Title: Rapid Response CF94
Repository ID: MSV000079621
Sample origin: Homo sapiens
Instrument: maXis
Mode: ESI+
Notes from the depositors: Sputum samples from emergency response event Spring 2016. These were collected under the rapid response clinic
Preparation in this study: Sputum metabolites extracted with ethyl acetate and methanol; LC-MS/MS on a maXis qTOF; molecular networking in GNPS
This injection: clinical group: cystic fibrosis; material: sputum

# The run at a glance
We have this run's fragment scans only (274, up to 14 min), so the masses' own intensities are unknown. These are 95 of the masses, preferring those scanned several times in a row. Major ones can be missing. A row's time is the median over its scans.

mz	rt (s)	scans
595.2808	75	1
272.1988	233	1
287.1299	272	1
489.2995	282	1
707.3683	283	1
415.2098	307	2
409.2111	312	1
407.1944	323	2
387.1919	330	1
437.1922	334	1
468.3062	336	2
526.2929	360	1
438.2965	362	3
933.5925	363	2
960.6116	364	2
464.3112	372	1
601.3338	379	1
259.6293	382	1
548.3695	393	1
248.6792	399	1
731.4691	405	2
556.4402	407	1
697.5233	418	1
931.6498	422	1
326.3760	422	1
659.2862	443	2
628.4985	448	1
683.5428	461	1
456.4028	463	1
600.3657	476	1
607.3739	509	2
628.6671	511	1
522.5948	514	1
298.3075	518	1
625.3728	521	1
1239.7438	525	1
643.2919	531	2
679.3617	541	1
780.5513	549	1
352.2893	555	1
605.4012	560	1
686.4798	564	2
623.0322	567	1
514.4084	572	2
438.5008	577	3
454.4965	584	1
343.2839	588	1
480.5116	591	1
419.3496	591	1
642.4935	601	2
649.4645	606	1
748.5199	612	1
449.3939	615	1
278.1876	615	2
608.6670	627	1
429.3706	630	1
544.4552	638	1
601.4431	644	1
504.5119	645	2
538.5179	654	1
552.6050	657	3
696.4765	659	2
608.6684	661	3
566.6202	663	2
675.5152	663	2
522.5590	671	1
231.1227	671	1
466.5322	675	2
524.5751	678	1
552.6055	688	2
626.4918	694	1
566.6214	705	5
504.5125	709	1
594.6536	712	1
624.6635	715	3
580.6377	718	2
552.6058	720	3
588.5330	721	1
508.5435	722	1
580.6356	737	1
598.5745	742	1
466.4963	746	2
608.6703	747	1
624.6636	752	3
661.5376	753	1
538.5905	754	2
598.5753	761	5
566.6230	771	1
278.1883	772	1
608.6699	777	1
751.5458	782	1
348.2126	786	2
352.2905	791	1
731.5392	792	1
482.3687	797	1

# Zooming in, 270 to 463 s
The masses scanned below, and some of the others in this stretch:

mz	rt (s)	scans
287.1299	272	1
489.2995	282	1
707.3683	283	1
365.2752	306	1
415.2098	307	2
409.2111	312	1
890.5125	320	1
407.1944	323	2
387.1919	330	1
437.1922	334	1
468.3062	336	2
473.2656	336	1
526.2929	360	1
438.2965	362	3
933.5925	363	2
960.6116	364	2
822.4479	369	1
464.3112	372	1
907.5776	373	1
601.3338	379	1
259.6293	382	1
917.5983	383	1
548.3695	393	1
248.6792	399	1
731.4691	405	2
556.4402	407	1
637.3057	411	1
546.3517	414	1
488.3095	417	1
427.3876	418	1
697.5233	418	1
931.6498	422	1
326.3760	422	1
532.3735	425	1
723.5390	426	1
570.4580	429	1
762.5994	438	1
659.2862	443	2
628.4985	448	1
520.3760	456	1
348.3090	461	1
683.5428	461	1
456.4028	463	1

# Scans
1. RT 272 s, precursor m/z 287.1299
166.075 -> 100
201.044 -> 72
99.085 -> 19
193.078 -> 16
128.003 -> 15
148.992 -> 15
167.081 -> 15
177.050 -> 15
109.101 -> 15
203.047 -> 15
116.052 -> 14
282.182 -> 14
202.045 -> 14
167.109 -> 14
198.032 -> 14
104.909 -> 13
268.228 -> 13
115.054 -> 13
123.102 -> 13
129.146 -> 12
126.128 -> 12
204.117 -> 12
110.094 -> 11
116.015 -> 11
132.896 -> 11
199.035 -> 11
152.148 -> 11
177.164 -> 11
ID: Ion formula probably C17H20ClN2+. Some main peaks are unassigned, so the spectrum may be mixed.

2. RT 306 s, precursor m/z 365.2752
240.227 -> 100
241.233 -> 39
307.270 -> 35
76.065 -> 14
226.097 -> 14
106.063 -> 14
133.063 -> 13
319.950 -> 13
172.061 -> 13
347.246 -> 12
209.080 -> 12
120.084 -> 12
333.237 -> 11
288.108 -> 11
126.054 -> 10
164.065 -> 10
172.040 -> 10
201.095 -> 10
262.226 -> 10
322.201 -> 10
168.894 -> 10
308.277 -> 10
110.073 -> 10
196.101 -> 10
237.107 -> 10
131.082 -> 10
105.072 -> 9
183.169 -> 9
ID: Ion formula probably C19H38N2NaO3+. Some main peaks are unassigned, so the spectrum may be mixed.

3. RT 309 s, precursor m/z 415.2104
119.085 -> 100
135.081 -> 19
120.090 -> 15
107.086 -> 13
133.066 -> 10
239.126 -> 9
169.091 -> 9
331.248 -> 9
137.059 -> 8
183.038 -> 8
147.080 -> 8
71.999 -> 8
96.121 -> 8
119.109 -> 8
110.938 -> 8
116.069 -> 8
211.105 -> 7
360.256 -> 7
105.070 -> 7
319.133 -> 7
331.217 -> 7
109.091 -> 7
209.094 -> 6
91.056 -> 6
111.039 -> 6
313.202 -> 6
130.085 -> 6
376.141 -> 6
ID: Ion formula probably C24H31O6+.
Peaks:
105.070 = C8H9+
107.086 = C8H11+
119.085 = C9H11+
135.081 = C9H11O+
137.059 = C8H9O2+
147.080 = C10H11O+
319.133 = C21H19O3+

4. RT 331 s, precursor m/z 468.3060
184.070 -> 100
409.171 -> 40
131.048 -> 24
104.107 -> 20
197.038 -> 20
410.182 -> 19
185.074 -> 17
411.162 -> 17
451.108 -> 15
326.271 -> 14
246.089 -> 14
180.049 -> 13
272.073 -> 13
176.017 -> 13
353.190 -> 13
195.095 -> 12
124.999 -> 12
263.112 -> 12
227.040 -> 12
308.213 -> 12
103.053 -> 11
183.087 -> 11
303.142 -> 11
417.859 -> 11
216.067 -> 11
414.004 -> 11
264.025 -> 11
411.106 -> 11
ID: Ion formula probably C22H47NO7P+.

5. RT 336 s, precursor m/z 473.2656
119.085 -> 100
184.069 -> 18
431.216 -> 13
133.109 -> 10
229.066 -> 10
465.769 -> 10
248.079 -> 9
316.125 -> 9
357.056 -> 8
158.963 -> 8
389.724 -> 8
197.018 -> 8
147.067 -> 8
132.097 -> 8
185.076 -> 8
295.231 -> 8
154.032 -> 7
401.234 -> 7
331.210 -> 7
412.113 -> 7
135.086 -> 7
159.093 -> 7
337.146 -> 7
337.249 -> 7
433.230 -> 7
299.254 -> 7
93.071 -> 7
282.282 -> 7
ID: Ion formula probably C22H43NaO7P+. Another ion of the same compound would help confirm this.
Peaks:
119.085 = C9H11+
197.018 = C3H11NaO6P+
337.249 = C17H38O4P+
431.216 = C19H37NaO7P+ (loss of C3H6)

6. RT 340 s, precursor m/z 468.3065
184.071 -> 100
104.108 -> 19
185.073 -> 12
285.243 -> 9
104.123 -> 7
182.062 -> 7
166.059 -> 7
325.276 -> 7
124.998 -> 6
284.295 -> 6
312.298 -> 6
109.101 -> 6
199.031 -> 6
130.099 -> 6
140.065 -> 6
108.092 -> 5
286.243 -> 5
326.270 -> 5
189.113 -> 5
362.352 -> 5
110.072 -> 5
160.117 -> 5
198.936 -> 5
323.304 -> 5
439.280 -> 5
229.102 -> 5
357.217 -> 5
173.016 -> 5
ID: Ion formula C22H47NO7P+; adduct and structure open.

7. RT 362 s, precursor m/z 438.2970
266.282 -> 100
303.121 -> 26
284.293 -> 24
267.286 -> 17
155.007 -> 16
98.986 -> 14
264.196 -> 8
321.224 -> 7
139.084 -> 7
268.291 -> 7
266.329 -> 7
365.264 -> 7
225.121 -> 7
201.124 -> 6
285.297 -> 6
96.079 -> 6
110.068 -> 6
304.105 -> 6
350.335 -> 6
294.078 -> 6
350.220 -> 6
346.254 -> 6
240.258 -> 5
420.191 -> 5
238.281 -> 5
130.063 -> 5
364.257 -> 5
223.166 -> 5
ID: Ion formula probably C21H45NO6P+.

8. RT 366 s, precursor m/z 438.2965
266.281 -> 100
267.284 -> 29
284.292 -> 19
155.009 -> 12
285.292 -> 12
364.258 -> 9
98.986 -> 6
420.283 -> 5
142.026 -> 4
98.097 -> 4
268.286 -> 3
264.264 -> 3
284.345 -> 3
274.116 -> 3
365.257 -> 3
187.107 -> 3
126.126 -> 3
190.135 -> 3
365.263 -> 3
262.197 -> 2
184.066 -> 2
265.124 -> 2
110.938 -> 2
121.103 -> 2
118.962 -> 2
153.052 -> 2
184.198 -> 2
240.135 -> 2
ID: Ion formula C21H45NO6P+; adduct and structure open.

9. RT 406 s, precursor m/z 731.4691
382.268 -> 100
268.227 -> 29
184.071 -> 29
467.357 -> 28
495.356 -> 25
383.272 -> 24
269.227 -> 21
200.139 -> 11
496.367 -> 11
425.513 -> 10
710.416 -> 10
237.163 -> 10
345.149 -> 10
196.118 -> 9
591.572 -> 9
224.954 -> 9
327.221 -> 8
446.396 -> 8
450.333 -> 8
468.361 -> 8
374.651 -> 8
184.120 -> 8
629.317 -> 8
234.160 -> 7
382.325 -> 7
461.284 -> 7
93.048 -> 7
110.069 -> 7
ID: Ion C38H63N6O8+, likely [M+H]+ of C38H62N6O8; structure open. Likely class: Polypeptides. This scan alone may not settle the call.
Candidates for C38H62N6O8 [M+H]+, with the chance of each:
CCCCCCCCCCCCCC(=O)NCC(=O)NC(CC(N)=O)C(=O)NC(C(=O)NC(Cc1ccccc1)C(=O)NC(C)C(=O)O)C(C)CC (in silico) 0.11
none of these 0.89
Peaks:
196.118 = C7H18NO5+
200.139 = C9H18N3O2+
234.160 = C13H20N3O+
268.227 = C16H30NO2+
269.227 = C20H29+
345.149 = C23H21O3+
446.396 = C24H52N3O4+
450.333 = C25H44N3O4+

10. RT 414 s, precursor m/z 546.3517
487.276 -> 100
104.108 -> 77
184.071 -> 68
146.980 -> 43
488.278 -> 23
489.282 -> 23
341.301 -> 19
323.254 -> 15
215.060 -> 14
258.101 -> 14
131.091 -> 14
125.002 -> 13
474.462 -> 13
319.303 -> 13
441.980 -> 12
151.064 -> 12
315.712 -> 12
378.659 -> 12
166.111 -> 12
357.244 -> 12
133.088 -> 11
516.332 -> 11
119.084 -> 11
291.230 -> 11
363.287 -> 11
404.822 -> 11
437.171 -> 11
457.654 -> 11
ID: Ion formula C26H54NNaO7P+; adduct and structure open.

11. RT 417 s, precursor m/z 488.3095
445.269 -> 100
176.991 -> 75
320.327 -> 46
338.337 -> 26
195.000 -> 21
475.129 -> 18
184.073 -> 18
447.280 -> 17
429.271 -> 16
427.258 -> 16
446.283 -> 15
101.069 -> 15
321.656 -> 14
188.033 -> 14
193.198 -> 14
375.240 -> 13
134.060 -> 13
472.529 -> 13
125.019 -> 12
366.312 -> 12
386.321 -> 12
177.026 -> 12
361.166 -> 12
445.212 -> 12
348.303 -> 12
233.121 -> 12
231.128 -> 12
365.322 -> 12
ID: Tentatively the lipid LPE O-18:1 (C23H48NO6P, [M+Na]+).

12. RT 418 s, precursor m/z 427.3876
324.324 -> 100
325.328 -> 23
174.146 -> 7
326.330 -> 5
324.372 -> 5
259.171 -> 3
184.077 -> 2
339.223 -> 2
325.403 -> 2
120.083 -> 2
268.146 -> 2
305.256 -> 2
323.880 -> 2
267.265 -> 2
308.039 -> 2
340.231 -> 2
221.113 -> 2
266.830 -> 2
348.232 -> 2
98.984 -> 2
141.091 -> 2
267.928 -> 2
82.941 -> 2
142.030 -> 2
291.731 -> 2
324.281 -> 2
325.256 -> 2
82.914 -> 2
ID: Ion formula C25H51N2O3+; adduct and structure open.

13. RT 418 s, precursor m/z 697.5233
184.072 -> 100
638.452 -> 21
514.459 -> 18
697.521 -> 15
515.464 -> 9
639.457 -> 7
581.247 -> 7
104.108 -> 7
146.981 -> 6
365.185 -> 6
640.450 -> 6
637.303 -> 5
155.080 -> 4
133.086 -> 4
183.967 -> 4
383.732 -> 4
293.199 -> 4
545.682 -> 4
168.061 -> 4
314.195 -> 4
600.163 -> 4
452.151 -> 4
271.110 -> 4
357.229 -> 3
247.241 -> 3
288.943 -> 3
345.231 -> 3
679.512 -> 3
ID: Ion formula probably C39H74N2O6P+.

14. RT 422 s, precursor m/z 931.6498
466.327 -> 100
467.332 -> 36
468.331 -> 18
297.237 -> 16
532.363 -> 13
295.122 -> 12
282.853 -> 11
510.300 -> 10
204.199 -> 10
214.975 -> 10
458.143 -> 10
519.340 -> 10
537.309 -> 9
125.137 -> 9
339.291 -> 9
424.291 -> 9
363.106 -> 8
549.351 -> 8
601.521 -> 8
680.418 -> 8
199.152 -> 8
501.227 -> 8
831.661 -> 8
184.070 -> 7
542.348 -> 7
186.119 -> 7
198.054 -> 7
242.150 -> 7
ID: Ion formula probably C53H92N2O9P+.
Peaks:
198.054 = C12H8NO2+
242.150 = C9H25NO4P+
466.327 = C23H49NO6P+
519.340 = C22H52N2O9P+
537.309 = C28H46N2O6P+

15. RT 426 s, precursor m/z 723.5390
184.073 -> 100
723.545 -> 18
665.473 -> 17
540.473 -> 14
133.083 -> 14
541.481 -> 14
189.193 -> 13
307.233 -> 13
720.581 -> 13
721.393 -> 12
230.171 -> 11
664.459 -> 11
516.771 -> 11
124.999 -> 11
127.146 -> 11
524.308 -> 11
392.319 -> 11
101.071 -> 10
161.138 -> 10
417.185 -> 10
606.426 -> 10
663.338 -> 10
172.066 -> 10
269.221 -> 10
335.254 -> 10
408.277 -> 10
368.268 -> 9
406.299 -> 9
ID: Ion formula probably C41H76N2O6P+.

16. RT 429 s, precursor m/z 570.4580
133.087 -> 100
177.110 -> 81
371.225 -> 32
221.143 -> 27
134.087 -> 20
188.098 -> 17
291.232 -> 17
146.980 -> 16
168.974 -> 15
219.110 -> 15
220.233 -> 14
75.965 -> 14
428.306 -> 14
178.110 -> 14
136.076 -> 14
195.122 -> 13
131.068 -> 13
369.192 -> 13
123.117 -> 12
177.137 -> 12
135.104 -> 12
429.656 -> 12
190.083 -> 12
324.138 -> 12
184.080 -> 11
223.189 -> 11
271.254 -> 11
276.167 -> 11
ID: Ion formula probably C29H64NO9+.

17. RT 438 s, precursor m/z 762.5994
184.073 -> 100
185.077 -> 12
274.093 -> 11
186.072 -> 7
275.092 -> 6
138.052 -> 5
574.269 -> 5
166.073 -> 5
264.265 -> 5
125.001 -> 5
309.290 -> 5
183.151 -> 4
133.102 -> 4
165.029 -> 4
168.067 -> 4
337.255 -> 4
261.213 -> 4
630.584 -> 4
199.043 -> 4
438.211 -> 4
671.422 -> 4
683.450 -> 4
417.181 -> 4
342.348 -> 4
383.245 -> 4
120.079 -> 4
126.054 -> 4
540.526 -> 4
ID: Ion C42H85NO8P+, likely [M+H]+ of C42H84NO8P; structure open. Likely class: Glycerophospholipids.
Peaks:
133.102 = C10H13+
184.073 = C5H15NO4P+

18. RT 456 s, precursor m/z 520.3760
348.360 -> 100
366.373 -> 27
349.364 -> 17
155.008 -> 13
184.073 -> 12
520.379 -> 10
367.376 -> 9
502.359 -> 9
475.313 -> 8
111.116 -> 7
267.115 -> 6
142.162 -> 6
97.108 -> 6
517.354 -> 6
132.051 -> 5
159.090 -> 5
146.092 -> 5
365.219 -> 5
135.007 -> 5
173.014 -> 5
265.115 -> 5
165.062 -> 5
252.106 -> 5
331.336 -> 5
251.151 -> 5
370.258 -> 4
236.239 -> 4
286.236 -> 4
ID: Ion formula probably C27H55NO6P+.

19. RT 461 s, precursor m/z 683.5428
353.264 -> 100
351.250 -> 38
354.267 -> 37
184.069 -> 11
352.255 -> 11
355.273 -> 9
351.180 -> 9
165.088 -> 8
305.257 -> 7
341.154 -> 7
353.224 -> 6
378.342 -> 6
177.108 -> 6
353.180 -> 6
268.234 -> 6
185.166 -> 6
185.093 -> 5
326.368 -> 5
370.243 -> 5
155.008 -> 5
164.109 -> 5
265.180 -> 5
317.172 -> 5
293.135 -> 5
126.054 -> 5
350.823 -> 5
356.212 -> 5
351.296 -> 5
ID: Ion formula probably C38H76NaO8+. This spectrum alone may not be enough to confirm it.

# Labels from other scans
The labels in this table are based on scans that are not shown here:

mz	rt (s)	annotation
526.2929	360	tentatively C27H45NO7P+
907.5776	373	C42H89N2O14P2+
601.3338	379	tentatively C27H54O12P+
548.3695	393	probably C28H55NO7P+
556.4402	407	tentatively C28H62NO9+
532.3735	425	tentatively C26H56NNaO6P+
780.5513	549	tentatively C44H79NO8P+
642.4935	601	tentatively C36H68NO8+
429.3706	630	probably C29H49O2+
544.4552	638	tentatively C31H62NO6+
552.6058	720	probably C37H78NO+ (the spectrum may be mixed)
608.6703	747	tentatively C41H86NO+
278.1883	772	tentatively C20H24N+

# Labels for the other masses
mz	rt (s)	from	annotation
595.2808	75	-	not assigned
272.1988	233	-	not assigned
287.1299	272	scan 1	tentatively C17H20ClN2+ (the spectrum may be mixed)
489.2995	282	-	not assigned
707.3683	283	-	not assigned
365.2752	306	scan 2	tentatively C19H38N2NaO3+ (the spectrum may be mixed)
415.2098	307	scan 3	tentatively C24H31O6+
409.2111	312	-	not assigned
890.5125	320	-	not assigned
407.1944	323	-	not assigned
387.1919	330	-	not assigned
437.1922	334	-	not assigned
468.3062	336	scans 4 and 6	tentatively C22H47NO7P+
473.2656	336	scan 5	tentatively C22H43NaO7P+
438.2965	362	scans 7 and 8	tentatively C21H45NO6P+
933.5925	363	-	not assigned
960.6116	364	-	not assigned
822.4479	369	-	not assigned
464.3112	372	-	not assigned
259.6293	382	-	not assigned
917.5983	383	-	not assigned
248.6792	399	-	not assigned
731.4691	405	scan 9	probably C38H62N6O8 [M+H]+
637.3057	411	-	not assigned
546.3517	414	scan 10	probably C26H54NNaO7P+
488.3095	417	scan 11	tentatively LPE O-18:1, C23H48NO6P [M+Na]+
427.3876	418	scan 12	probably C25H51N2O3+
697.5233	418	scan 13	tentatively C39H74N2O6P+
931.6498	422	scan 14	tentatively C53H92N2O9P+
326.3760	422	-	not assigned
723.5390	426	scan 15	tentatively C41H76N2O6P+
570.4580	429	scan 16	tentatively C29H64NO9+
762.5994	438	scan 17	probably C42H84NO8P [M+H]+
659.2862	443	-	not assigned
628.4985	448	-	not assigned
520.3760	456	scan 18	tentatively C27H55NO6P+
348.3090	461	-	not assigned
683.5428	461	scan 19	tentatively C38H76NaO8+
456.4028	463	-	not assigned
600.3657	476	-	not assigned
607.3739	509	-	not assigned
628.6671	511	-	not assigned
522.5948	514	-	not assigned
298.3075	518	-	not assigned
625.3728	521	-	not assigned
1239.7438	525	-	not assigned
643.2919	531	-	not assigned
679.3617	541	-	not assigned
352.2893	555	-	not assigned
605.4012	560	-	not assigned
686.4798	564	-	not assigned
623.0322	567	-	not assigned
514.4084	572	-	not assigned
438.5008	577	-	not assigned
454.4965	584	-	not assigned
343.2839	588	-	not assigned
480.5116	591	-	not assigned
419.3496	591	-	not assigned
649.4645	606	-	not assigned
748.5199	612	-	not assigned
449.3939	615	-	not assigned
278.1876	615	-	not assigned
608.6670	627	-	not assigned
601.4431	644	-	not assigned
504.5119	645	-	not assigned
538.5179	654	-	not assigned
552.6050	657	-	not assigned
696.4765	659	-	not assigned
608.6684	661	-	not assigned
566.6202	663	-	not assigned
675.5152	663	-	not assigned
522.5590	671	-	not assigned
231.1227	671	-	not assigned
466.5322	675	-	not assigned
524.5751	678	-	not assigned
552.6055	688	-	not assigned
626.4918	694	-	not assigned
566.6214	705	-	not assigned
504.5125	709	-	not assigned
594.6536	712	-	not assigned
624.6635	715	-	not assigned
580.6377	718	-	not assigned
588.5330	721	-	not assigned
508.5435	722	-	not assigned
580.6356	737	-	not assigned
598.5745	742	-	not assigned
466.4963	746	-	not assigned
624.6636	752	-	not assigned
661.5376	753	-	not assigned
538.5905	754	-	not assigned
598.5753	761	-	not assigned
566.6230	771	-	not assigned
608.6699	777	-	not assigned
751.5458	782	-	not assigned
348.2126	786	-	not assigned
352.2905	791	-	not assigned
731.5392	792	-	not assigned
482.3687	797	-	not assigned